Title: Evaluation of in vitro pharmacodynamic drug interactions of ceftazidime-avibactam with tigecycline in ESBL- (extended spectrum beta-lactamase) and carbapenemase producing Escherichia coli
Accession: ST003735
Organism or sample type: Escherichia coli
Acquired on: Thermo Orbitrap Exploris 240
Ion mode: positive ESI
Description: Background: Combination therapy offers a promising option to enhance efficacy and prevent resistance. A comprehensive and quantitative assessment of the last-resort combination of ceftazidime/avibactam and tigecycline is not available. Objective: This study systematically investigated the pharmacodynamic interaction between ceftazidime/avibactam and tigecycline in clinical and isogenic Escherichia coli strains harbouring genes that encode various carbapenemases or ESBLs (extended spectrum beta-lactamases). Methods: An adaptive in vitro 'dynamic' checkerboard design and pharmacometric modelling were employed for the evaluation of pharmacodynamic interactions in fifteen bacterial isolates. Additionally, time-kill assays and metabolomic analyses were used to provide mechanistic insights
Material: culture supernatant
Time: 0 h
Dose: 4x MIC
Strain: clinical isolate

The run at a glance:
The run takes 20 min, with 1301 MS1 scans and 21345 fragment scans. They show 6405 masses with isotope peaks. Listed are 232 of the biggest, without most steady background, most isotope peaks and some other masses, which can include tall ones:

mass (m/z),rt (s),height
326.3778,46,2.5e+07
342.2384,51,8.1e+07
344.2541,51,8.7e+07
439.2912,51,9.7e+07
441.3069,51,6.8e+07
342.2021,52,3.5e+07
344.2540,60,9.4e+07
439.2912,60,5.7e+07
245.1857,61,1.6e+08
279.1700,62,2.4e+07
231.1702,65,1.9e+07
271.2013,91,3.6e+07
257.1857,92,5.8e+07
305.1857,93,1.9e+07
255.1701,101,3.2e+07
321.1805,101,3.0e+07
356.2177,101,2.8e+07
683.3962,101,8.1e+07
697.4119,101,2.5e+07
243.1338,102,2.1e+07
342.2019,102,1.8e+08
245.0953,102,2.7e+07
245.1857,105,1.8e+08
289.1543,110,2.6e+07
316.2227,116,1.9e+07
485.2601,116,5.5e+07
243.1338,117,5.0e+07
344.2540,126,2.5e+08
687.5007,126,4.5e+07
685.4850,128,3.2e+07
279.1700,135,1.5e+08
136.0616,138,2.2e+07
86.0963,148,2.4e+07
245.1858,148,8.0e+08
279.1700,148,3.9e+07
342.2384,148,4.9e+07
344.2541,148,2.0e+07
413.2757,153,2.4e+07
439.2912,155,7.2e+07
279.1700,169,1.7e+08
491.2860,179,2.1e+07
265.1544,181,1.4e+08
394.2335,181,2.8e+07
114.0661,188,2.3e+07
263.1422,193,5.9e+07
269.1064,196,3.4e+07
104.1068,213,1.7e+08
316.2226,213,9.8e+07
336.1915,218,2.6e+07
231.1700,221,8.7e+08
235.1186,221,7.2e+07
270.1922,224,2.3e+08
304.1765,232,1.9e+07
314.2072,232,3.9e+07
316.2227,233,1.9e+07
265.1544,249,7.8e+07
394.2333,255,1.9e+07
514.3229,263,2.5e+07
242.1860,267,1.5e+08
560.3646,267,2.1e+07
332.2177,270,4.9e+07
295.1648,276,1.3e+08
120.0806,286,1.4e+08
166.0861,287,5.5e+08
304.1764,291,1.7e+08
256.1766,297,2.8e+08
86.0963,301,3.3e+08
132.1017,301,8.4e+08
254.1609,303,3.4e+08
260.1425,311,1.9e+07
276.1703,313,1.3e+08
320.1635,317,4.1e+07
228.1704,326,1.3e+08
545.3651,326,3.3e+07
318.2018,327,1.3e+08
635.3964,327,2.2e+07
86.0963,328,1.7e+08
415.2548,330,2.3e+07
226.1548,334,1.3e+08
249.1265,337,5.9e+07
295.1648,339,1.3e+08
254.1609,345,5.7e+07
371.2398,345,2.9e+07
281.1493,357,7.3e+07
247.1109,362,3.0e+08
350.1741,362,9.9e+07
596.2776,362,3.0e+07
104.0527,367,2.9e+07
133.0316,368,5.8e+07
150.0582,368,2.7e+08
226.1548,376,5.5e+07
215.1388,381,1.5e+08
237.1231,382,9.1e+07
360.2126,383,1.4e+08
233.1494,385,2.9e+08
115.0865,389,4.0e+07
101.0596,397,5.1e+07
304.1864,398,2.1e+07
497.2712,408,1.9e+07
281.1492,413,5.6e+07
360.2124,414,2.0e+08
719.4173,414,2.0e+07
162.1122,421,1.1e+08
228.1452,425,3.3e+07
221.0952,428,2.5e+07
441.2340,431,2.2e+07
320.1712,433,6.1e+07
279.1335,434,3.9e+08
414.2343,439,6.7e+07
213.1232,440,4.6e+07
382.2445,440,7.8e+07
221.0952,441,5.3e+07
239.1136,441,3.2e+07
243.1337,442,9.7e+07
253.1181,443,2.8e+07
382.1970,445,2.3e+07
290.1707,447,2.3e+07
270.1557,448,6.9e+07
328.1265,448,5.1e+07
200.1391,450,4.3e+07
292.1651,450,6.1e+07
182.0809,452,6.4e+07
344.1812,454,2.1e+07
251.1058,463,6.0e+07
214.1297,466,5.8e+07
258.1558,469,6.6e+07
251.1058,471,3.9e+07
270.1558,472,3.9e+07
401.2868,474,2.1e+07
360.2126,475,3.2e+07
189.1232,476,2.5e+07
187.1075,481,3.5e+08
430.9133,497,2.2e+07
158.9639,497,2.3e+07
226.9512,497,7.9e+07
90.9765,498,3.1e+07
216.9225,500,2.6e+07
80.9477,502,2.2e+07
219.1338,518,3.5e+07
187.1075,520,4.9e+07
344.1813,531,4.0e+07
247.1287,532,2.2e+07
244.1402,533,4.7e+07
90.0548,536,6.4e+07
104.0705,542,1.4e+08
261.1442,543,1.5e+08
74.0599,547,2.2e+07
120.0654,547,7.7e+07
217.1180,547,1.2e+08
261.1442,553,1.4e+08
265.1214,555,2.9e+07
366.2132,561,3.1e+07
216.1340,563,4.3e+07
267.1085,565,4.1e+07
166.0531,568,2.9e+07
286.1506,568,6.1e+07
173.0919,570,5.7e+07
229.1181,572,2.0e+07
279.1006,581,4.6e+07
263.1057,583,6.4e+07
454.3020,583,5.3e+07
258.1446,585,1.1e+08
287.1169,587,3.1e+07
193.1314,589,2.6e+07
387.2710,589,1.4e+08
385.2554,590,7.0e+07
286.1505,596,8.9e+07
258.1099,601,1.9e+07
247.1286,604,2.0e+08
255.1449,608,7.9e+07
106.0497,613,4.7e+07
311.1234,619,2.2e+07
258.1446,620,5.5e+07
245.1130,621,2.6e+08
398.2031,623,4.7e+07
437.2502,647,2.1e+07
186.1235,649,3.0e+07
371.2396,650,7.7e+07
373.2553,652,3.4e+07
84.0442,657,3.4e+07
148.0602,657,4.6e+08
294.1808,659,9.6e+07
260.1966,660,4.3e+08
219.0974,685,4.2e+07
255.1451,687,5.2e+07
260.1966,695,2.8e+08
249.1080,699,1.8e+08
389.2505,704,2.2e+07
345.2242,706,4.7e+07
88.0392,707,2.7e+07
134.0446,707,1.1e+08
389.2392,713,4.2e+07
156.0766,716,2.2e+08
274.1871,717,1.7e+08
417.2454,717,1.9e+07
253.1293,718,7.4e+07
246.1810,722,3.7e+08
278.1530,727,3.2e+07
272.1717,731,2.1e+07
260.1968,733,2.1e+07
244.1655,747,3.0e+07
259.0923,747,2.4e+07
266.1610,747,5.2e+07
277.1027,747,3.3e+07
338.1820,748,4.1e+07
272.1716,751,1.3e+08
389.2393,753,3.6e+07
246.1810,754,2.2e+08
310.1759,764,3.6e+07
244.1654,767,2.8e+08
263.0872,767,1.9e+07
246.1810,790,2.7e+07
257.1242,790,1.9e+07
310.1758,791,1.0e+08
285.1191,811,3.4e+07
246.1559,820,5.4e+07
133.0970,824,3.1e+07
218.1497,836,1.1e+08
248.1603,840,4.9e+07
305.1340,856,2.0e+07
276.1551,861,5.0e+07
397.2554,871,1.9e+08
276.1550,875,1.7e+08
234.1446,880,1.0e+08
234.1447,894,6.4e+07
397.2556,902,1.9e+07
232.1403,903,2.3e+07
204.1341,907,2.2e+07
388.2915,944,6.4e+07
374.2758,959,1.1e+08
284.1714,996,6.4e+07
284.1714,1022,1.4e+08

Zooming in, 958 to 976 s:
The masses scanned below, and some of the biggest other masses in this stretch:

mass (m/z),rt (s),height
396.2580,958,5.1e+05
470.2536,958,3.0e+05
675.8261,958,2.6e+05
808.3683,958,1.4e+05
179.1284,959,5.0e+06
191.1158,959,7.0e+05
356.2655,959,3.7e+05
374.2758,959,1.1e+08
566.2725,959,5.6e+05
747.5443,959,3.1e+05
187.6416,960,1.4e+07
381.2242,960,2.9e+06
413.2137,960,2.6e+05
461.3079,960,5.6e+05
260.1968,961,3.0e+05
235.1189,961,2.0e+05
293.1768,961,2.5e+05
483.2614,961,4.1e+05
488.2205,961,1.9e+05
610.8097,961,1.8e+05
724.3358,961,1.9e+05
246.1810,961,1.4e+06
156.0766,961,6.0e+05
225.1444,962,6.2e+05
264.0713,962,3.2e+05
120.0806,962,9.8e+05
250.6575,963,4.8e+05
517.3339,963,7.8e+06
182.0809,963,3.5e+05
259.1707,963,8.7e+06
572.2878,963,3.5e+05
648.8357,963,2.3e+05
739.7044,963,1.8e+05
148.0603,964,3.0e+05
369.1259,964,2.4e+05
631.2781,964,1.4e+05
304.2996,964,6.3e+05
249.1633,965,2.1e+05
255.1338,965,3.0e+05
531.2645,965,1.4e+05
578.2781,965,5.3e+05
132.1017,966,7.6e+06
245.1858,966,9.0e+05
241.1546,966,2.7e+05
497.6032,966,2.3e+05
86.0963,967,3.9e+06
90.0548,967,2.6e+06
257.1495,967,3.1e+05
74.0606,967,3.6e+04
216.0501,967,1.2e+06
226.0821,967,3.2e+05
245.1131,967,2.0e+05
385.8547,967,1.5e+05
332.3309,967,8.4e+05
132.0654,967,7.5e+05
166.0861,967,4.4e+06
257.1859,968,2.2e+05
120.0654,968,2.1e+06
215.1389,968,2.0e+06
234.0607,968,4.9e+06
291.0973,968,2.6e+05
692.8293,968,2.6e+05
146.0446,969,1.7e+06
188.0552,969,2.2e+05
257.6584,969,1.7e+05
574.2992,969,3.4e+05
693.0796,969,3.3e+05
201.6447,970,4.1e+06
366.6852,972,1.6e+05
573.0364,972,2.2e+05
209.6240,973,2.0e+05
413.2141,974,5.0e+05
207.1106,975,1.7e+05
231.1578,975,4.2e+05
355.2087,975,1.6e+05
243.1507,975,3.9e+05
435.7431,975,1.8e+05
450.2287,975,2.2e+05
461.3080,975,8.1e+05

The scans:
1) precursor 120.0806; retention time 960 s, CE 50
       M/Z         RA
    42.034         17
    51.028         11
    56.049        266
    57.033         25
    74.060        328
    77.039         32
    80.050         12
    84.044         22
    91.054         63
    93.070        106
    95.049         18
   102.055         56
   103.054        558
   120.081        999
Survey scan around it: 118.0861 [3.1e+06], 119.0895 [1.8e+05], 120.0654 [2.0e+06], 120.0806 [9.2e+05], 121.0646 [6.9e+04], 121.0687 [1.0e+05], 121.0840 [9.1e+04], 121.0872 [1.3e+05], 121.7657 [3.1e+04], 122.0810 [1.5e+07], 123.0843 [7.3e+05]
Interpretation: Composition C8H10N+; not identified further. Possibly formed in the source.
Peaks: 120.081 C8H10N+ (precursor); 103.054 C8H7+ loss of NH3; 93.070 C7H9+ loss of HCN; 91.054 C7H7+ loss of CH3N; 77.039 C6H5+ loss of C2H5N; 56.049 C3H6N+ loss of C5H4

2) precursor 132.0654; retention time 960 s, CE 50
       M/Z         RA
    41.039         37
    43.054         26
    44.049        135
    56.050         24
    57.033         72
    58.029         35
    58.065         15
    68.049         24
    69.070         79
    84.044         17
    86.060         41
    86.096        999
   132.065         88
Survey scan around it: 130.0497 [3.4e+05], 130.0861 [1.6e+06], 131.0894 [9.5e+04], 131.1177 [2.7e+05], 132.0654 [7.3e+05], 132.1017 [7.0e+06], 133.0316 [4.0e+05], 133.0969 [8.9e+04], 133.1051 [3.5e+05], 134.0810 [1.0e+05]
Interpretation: Composition C5H10NO3+; not identified further. Some main peaks are unassigned, so the spectrum may be mixed. The spectrum may be mixed.

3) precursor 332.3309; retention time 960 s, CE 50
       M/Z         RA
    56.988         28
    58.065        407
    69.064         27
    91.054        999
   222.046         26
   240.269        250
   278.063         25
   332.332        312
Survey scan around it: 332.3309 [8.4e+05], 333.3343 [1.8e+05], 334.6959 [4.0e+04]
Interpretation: Composition C23H42N+; not identified further. Class: Benzene and substituted derivatives.
Peaks: 332.332 C23H42N+ (precursor); 240.269 C16H34N+ loss of C7H8; 91.054 C7H7+; 58.065 C3H8N+

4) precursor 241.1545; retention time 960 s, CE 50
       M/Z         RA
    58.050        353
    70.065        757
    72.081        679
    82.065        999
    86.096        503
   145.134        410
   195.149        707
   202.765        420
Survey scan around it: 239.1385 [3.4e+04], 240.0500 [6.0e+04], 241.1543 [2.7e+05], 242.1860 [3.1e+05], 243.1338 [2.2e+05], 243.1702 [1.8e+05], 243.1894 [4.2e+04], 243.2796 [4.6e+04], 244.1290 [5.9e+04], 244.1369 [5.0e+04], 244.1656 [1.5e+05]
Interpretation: Composition C12H21N2O3+; not identified further.
Peaks: 195.149 C11H19N2O+ loss of CH2O2; 145.134 C7H17N2O+ loss of C5H4O2; 86.096 C5H12N+; 82.065 C5H8N+; 72.081 C4H10N+; 70.065 C4H8N+

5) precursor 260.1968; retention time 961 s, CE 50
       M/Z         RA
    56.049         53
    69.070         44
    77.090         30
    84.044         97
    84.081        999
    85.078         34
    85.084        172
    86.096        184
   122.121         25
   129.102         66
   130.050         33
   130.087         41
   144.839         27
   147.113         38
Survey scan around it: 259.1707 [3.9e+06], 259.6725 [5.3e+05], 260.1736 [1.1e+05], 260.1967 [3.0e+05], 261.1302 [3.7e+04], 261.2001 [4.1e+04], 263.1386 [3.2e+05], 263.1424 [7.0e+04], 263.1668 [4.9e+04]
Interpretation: Ion C12H26N3O3+, likely [M+H]+ of C12H25N3O3; structure open. Class: Carboxylic acids and derivatives.
Peaks: 130.087 C6H12NO2+; 129.102 C6H13N2O+; 86.096 C5H12N+; 84.081 C5H10N+; 84.044 C4H6NO+; 69.070 C5H9+; 56.049 C3H6N+

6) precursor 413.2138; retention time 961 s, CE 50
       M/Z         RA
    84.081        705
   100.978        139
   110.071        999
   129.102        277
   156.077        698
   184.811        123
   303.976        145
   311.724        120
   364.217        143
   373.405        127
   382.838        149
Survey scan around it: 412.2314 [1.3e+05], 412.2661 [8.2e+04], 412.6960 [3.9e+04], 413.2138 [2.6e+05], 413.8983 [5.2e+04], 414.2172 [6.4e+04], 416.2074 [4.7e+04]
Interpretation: Tentatively NCCCCC(N)C(=O)NC(CCC(=O)O)C(=O)NC(Cc1cnc[nH]1)C(=O)O or a related isomer (C17H28N6O6, [M+H]+). Class: Polypeptides.
Peaks: 156.077 C6H10N3O2+; 129.102 C6H13N2O+; 110.071 C5H8N3+; 84.081 C5H10N+

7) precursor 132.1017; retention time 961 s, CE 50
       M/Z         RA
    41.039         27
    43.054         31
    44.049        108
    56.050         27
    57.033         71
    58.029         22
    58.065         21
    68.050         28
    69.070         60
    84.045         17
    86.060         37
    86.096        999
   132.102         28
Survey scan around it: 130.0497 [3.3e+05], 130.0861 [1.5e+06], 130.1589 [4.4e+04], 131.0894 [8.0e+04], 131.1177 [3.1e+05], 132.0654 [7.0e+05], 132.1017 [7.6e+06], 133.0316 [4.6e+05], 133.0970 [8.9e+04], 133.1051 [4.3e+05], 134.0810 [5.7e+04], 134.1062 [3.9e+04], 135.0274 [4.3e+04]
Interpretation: C6H13NO2, [M+H]+: Leucine or an isomer (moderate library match). O=C(O)C(N)CC(C)C Ambiguous: Norleucine (CCCCC(N)C(=O)O) fits too. (Carboxylic acids and derivatives).
Peaks: 132.102 C6H14NO2+ (precursor); 86.096 C5H12N+ loss of CH2O2; 69.070 C5H9+ loss of CH5NO2; 44.049 C2H6N+ loss of C4H8O2; 43.054 C3H7+ loss of C3H7NO2; 41.039 C3H5+ loss of C3H9NO2

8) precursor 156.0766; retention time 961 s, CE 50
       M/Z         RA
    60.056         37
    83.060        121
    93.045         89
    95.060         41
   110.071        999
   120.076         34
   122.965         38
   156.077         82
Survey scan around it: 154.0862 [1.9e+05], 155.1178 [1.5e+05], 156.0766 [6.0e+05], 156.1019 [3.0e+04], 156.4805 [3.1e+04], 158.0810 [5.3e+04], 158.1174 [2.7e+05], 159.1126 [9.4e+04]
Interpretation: Composition C6H10N3O2+; not identified further. Class: Carboxylic acids and derivatives.
Peaks: 156.077 C6H10N3O2+ (precursor); 110.071 C5H8N3+ loss of CH2O2; 95.060 C5H7N2+ loss of CH3NO2; 93.045 C5H5N2+ loss of CH5NO2; 83.060 C4H7N2+ loss of C2H3NO2

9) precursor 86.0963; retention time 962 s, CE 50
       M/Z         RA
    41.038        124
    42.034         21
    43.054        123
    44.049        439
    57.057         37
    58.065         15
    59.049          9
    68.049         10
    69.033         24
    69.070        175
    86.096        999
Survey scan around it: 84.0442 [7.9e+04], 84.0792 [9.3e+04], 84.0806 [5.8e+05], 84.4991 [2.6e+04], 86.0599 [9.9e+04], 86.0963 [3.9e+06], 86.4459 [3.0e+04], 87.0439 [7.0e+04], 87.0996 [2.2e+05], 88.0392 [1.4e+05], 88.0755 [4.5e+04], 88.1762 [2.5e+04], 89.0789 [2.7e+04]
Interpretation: Composition C5H12N+; not identified further. Possibly formed in the source.
Peaks: 86.096 C5H12N+ (precursor); 69.070 C5H9+ loss of NH3; 44.049 C2H6N+ loss of C3H6; 43.054 C3H7+ loss of C2H5N; 42.034 C2H4N+ loss of C3H8; 41.038 C3H5+ loss of C2H7N

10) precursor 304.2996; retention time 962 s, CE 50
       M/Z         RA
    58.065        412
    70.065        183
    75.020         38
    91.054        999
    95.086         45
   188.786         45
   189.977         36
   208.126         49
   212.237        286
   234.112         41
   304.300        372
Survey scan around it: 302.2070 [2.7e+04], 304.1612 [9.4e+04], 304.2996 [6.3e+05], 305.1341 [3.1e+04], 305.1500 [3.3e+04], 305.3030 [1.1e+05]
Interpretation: Composition C21H38N+; not identified further. Class: Benzene and substituted derivatives.
Peaks: 304.300 C21H38N+ (precursor); 212.237 C14H30N+ loss of C7H8; 95.086 C7H11+; 91.054 C7H7+; 70.065 C4H8N+; 58.065 C3H8N+

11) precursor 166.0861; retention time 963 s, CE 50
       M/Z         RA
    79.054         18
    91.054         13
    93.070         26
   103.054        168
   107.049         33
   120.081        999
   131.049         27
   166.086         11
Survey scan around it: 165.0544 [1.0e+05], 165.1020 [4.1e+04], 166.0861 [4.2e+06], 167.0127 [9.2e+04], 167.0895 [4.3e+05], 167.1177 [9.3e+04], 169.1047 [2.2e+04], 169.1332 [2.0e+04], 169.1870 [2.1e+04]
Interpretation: Phenylalanine, C9H11NO2, [M+H]+, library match (level 2). SMILES NC(Cc1ccccc1)C(=O)O Isomers are not excluded. Compound class: Carboxylic acids and derivatives.
Peaks: 166.086 C9H12NO2+ (precursor); 131.049 C9H7O+ loss of H2O + NH3; 120.081 C8H10N+ loss of CH2O2; 107.049 C7H7O+ loss of C2H5NO; 103.054 C8H7+ loss of CH5NO2; 93.070 C7H9+ loss of C2H3NO2; 91.054 C7H7+ loss of C2H5NO2; 79.054 C6H7+ loss of C3H5NO2

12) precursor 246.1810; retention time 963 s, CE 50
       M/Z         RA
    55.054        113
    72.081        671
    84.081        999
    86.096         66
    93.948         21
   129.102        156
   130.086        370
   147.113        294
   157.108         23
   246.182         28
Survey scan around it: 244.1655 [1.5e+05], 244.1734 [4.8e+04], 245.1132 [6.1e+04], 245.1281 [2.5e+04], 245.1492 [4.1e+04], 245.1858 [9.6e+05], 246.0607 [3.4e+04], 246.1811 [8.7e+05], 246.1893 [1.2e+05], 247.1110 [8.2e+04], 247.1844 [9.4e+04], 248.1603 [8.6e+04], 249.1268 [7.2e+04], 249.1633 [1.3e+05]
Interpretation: Ion C11H24N3O3+, likely [M+H]+ of C11H23N3O3; structure open. Class: Carboxylic acids and derivatives.
Peaks: 246.182 C11H24N3O3+ (precursor); 147.113 C6H15N2O2+ loss of C5H9NO; 130.086 C6H12NO2+; 129.102 C6H13N2O+; 86.096 C5H12N+; 84.081 C5H10N+; 72.081 C4H10N+; 55.054 C4H7+

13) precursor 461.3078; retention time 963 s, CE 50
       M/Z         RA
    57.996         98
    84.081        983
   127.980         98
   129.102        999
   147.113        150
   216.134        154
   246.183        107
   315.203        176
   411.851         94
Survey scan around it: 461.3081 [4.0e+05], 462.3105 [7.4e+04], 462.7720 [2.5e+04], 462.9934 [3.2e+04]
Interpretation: Ion C20H41N6O6+, likely [M+H]+ of C20H40N6O6; structure open. Class: Polypeptides.
Ranked candidates for C20H40N6O6 [M+H]+: CC(C)C(NC(=O)C(CCCCN)NC(=O)C(N)CO)C(=O)NC(CCCCN)C(=O)O (in silico) (0.19); something else (0.81)
Peaks: 315.203 C14H27N4O4+; 216.134 C9H18N3O3+; 147.113 C6H15N2O2+; 129.102 C6H13N2O+; 84.081 C5H10N+

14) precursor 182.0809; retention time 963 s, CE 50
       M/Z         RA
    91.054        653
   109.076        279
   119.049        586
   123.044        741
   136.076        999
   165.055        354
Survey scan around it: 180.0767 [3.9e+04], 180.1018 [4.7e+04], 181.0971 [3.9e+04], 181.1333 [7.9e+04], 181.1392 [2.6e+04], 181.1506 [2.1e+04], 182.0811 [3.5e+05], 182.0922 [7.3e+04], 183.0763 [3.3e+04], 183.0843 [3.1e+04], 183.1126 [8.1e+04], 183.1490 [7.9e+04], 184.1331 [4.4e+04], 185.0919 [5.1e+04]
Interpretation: Putatively Tyrosine (C9H11NO3, [M+H]+): NC(Cc1ccc(O)cc1)C(=O)O Stereochemistry is not determined.
Peaks: 165.055 C9H9O3+ loss of NH3; 136.076 C8H10NO+ loss of CH2O2; 123.044 C7H7O2+ loss of C2H5NO; 119.049 C8H7O+ loss of CH5NO2; 91.054 C7H7+ loss of C2H5NO3

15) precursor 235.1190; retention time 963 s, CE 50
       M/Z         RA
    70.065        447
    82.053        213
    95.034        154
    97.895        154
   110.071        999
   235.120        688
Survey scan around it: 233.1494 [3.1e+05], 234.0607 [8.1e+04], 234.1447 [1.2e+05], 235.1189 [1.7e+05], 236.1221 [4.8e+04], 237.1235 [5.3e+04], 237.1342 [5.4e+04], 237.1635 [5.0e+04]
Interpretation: [M+H]+ of C11H14N4O2: Cyclo(his-pro), O=C1C(Cc2cnc[nH]2)N=C(O)C2CCCN12. Class: Carboxylic acids and derivatives.
Ranked candidates for C11H14N4O2 [M+H]+: Cyclo(his-pro), O=C1C(Cc2cnc[nH]2)N=C(O)C2CCCN12 (0.96); something else (0.04)
Peaks: 235.120 C11H15N4O2+ (precursor); 110.071 C5H8N3+ histidine immonium; 70.065 C4H8N+ pyrrolinium (proline/pyrrolidine immonium)

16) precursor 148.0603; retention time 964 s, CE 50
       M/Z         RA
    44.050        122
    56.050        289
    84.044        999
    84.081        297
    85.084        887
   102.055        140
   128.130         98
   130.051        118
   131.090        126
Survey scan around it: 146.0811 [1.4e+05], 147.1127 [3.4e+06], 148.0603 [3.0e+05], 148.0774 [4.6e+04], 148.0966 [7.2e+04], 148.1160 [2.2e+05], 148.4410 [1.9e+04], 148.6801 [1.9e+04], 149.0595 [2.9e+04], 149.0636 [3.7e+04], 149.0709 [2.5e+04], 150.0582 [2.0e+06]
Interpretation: Composition C5H10NO4+; not identified further. Class: Carboxylic acids and derivatives. Possibly formed in the source.
Peaks: 130.051 C5H8NO3+ loss of H2O; 102.055 C4H8NO2+ loss of CH2O2; 84.044 C4H6NO+ loss of CH2O2 + H2O; 56.050 C3H6N+ loss of C2H4O4; 44.050 C2H6N+

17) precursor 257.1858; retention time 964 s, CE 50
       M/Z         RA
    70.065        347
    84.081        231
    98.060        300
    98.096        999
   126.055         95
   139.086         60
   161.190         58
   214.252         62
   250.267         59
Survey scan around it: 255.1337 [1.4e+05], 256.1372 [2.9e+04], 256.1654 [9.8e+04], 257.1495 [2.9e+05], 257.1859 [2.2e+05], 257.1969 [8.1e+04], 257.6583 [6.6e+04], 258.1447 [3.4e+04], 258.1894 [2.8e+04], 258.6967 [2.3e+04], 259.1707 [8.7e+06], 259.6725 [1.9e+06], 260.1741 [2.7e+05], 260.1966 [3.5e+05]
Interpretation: Composition C13H25N2O3+; not identified further.
Peaks: 139.086 C7H11N2O+; 126.055 C6H8NO2+; 98.096 C6H12N+; 98.060 C5H8NO+; 84.081 C5H10N+; 70.065 C4H8N+

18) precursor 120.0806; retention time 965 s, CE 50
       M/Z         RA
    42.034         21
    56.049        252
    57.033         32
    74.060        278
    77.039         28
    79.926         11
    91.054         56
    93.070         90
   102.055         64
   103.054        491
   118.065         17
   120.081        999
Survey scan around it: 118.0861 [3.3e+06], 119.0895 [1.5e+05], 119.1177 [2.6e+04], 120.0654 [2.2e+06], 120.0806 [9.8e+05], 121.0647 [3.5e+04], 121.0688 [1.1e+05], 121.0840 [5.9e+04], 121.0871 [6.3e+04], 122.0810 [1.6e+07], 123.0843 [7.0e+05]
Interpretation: Composition C8H10N+; not identified further. Possibly formed in the source.
Peaks: 120.081 C8H10N+ (precursor); 103.054 C8H7+ loss of NH3; 93.070 C7H9+ loss of HCN; 91.054 C7H7+ loss of CH3N; 77.039 C6H5+ loss of C2H5N; 56.049 C3H6N+ loss of C5H4; 42.034 C2H4N+ loss of C6H6

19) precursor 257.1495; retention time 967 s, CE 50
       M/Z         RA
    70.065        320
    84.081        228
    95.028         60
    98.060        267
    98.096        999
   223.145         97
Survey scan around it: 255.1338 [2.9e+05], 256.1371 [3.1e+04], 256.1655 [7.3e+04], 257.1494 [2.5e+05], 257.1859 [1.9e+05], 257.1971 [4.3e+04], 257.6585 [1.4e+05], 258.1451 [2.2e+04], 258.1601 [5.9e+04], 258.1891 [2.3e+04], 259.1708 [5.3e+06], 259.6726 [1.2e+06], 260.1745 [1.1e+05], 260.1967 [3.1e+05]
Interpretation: Ion C12H21N2O4+, likely [M+H]+ of C12H20N2O4; structure open. Class: Carboxylic acids and derivatives.
Ranked candidates for C12H20N2O4 [M+H]+: CCC(C)C(NC(=O)CN1CCCC1=O)C(=O)O (0.10); CC(C)CC(NC(=O)C1CCCN1C=O)C(=O)O (in silico) (0.06); CCC(C)C(NC(=O)C1CCCN1C=O)C(=O)O (in silico) (0.05); CC(C)CC(NC(=O)CN1CCCC1=O)C(=O)O (0.03); something else (0.76)
Peaks: 98.096 C6H12N+; 98.060 C5H8NO+; 84.081 C5H10N+; 70.065 C4H8N+

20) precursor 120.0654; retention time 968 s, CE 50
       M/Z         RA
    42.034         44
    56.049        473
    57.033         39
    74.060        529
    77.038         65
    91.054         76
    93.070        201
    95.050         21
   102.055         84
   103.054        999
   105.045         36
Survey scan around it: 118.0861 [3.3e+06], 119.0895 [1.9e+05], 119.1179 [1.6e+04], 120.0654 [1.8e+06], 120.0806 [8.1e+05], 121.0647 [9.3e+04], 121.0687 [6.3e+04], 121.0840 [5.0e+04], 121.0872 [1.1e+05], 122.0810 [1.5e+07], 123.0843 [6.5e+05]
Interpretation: Composition C4H10NO3+; not identified further.

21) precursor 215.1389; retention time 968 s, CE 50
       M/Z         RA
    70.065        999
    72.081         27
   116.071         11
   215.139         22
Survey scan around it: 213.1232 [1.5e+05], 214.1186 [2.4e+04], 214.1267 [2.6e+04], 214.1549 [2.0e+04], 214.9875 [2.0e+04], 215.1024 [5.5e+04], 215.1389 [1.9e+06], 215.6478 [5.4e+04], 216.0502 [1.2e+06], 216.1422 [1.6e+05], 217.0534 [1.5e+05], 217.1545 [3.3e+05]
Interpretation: [M+H]+ of C10H18N2O3; probably H-Pro-Val-OH, CC(C)C(NC(=O)C1CCCN1)C(=O)O or a near isomer.
Peaks: 215.139 C10H19N2O3+ (precursor); 70.065 C4H8N+

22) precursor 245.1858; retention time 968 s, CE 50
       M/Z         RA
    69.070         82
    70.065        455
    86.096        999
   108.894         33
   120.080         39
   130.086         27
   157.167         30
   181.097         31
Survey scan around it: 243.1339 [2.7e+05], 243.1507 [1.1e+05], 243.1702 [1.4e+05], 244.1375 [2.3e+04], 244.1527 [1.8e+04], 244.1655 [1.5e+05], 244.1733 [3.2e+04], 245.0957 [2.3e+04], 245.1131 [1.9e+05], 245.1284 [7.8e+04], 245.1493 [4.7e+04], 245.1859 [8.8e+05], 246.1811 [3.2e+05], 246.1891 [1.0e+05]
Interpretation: Tentatively H-Leu-Ile-OH, CCC(C)C(NC(=O)C(N)CC(C)C)C(=O)O or a related isomer (C12H24N2O3, [M+H]+). Class: Carboxylic acids and derivatives.
Peaks: 86.096 C5H12N+; 70.065 C4H8N+; 69.070 C5H9+

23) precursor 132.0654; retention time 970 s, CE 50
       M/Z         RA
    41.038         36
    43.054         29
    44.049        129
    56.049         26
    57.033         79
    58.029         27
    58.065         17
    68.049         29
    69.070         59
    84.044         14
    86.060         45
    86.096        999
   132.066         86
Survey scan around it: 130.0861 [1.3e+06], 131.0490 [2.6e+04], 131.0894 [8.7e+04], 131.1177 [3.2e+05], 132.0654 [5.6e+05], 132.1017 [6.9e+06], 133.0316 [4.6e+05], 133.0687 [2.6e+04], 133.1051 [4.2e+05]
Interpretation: Composition C5H10NO3+; not identified further. Some main peaks are unassigned, so the spectrum may be mixed. The spectrum may be mixed.

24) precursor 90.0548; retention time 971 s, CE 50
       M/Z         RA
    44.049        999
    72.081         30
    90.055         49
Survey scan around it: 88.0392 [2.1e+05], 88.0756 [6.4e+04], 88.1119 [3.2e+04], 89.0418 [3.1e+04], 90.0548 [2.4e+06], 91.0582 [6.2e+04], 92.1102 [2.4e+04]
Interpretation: [M+H]+ of C3H7NO2; best candidate, uncertain: Alanine, CC(N)C(=O)O. Class: Carboxylic acids and derivatives.
Ranked candidates for C3H7NO2 [M+H]+: Alanine, CC(N)C(=O)O (0.51); Sarcosine, CNCC(=O)O (0.13); something else (0.36)
Peaks: 90.055 C3H8NO2+ (precursor); 44.049 C2H6N+ loss of CH2O2

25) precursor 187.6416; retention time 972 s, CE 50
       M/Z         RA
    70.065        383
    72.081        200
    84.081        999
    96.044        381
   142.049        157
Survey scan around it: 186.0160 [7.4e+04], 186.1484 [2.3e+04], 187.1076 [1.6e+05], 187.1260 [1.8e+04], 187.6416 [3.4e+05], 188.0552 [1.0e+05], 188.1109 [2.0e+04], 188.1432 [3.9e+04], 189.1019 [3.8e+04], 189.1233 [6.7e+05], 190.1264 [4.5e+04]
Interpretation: Unknown.

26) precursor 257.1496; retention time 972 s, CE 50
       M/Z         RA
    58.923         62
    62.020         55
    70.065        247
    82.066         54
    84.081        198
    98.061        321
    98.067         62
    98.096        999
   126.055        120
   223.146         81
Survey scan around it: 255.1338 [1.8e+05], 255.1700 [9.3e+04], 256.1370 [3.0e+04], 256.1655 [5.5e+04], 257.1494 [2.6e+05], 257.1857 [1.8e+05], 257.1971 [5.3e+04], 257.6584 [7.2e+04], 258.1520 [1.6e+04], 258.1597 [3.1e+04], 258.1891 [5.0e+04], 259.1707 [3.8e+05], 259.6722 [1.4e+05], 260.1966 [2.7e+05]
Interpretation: Ion C12H21N2O4+, likely [M+H]+ of C12H20N2O4; structure open.
Ranked candidates for C12H20N2O4 [M+H]+: CCC(C)C(NC(=O)CN1CCCC1=O)C(=O)O (0.10); CC(C)CC(NC(=O)C1CCCN1C=O)C(=O)O (in silico) (0.06); CCC(C)C(NC(=O)C1CCCN1C=O)C(=O)O (in silico) (0.05); CC(C)CC(NC(=O)CN1CCCC1=O)C(=O)O (0.03); something else (0.76)
Peaks: 126.055 C6H8NO2+; 98.096 C6H12N+; 98.061 C5H8NO+; 84.081 C5H10N+; 70.065 C4H8N+

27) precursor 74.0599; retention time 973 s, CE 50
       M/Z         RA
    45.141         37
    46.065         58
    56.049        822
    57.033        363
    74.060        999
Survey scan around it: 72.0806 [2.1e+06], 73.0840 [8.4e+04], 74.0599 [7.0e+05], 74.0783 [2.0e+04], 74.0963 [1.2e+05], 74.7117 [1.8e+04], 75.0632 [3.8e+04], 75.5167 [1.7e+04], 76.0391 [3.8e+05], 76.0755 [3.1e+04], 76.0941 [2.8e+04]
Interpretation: Ion C3H8NO+, likely [M+H]+ of C3H7NO; structure open.
Ranked candidates for C3H7NO [M+H]+: Aminoacetone, CC(=O)CN (0.39); Propanamide, CCC(N)=O (0.09); 2-aminoprop-2-en-1-ol, C=C(N)CO (0.03); something else (0.49)
Peaks: 74.060 C3H8NO+ (precursor); 57.033 C3H5O+ loss of NH3; 56.049 C3H6N+ loss of H2O; 46.065 C2H8N+ loss of CO

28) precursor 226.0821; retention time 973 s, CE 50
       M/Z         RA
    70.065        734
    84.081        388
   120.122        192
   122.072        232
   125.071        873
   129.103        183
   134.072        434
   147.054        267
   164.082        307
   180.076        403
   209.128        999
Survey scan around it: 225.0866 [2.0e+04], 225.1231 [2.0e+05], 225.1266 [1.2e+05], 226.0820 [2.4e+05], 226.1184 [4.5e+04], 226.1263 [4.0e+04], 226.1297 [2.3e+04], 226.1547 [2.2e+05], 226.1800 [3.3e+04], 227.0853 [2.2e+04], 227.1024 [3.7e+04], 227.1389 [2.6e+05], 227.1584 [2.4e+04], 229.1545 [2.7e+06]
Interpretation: Best ion formula, uncertain: C9H12N3O4+. This spectrum alone may not be enough to confirm it. The spectrum may be mixed.
Peaks: 180.076 C8H10N3O2+ loss of CH2O2; 164.082 C8H10N3O+ loss of CH2O3; 147.054 C8H7N2O+ loss of CH5NO3; 134.072 C7H8N3+ loss of C2H4O4; 125.071 C6H9N2O+; 122.072 C6H8N3+; 84.081 C5H10N+; 70.065 C4H8N+

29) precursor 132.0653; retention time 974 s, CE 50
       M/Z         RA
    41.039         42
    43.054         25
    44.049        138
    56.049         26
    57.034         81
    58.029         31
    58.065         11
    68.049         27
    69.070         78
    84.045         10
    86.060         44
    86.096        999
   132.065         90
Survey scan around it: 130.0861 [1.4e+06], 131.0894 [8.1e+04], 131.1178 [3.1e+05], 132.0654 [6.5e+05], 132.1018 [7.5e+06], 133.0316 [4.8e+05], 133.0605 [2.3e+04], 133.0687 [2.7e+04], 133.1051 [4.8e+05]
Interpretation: Composition C5H10NO3+; not identified further. Some main peaks are unassigned, so the spectrum may be mixed. The spectrum may be mixed.

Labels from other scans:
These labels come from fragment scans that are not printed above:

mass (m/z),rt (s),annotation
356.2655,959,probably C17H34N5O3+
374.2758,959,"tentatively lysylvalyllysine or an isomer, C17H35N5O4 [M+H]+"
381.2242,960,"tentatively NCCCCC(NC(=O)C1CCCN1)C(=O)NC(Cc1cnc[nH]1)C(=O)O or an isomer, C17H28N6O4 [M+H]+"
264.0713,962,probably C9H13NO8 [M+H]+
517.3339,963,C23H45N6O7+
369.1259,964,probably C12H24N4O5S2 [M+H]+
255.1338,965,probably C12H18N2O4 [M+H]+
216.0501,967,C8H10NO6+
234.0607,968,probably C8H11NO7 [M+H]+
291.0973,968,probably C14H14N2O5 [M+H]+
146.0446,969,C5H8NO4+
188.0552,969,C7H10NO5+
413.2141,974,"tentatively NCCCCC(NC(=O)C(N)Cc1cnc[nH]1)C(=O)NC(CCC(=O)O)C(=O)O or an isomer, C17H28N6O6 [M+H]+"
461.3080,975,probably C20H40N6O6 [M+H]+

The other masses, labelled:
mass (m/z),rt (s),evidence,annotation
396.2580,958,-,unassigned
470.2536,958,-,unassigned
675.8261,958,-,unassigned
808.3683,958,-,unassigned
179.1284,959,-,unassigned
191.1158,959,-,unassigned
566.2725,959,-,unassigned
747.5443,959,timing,probably [2M+H]+ of the molecule that gives 374.2758 (tentatively lysylvalyllysine or an isomer)
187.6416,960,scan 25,unassigned
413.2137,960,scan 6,"tentatively NCCCCC(N)C(=O)NC(CCC(=O)O)C(=O)NC(Cc1cnc[nH]1)C(=O)O or an isomer, C17H28N6O6 [M+H]+"
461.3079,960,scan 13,probably C20H40N6O6 [M+H]+
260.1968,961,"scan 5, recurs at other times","probably C12H25N3O3 [M+H]+ (perhaps background, or a peak's tail)"
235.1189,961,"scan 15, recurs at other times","Cyclo(his-pro), C11H14N4O2 [M+H]+ (perhaps background, or a peak's tail)"
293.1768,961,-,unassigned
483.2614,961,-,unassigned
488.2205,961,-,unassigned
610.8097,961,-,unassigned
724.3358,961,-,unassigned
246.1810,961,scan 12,probably C11H23N3O3 [M+H]+
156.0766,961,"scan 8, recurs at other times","C6H10N3O2+ (perhaps background, or a peak's tail)"
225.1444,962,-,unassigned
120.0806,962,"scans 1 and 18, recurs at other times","C8H10N+ (perhaps background, or a peak's tail)"
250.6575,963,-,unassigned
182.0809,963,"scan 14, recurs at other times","putatively Tyrosine, C9H11NO3 [M+H]+ (perhaps background, or a peak's tail)"
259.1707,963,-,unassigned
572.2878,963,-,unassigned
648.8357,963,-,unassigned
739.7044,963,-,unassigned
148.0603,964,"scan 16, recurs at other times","C5H10NO4+ (perhaps background, or a peak's tail)"
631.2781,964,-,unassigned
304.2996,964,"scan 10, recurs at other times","C21H38N+ (perhaps background, or a peak's tail)"
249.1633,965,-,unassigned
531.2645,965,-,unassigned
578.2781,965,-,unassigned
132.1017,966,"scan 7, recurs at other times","tentatively Leucine or an isomer, C6H13NO2 [M+H]+ (perhaps background, or a peak's tail)"
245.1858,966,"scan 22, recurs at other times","tentatively H-Leu-Ile-OH or an isomer, C12H24N2O3 [M+H]+ (perhaps background, or a peak's tail)"
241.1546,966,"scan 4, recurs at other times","C12H21N2O3+ (perhaps background, or a peak's tail)"
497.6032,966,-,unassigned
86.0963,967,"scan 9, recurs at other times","C5H12N+ (perhaps background, or a peak's tail)"
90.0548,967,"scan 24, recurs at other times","tentatively Alanine, C3H7NO2 [M+H]+ (perhaps background, or a peak's tail)"
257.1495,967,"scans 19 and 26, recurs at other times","probably C12H20N2O4 [M+H]+ (perhaps background, or a peak's tail)"
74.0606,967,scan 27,probably C3H7NO [M+H]+
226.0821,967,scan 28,tentatively C9H12N3O4+ (the spectrum may be mixed)
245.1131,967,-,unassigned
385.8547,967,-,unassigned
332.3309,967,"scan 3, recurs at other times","C23H42N+ (perhaps background, or a peak's tail)"
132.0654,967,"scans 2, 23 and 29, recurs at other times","probably C5H10NO3+ (the spectrum may be mixed) (perhaps background, or a peak's tail)"
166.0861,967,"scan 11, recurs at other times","putatively Phenylalanine, C9H11NO2 [M+H]+ (perhaps background, or a peak's tail)"
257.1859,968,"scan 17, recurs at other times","C13H25N2O3+ (perhaps background, or a peak's tail)"
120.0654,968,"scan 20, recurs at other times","probably C4H10NO3+ (perhaps background, or a peak's tail)"
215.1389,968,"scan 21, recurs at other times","likely H-Pro-Val-OH or an isomer, C10H18N2O3 [M+H]+ (perhaps background, or a peak's tail)"
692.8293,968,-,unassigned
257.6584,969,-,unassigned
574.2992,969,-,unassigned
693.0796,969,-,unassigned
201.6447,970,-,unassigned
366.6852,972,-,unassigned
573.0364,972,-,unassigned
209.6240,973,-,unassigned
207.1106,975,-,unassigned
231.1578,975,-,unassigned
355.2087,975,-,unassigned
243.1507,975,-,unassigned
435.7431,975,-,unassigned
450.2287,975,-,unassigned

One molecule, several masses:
- At 959 s, 2 masses probably come from one molecule, tentatively lysylvalyllysine or an isomer (C17H35N5O4): 374.2758 [M+H]+ and 747.5443 [2M+H]+.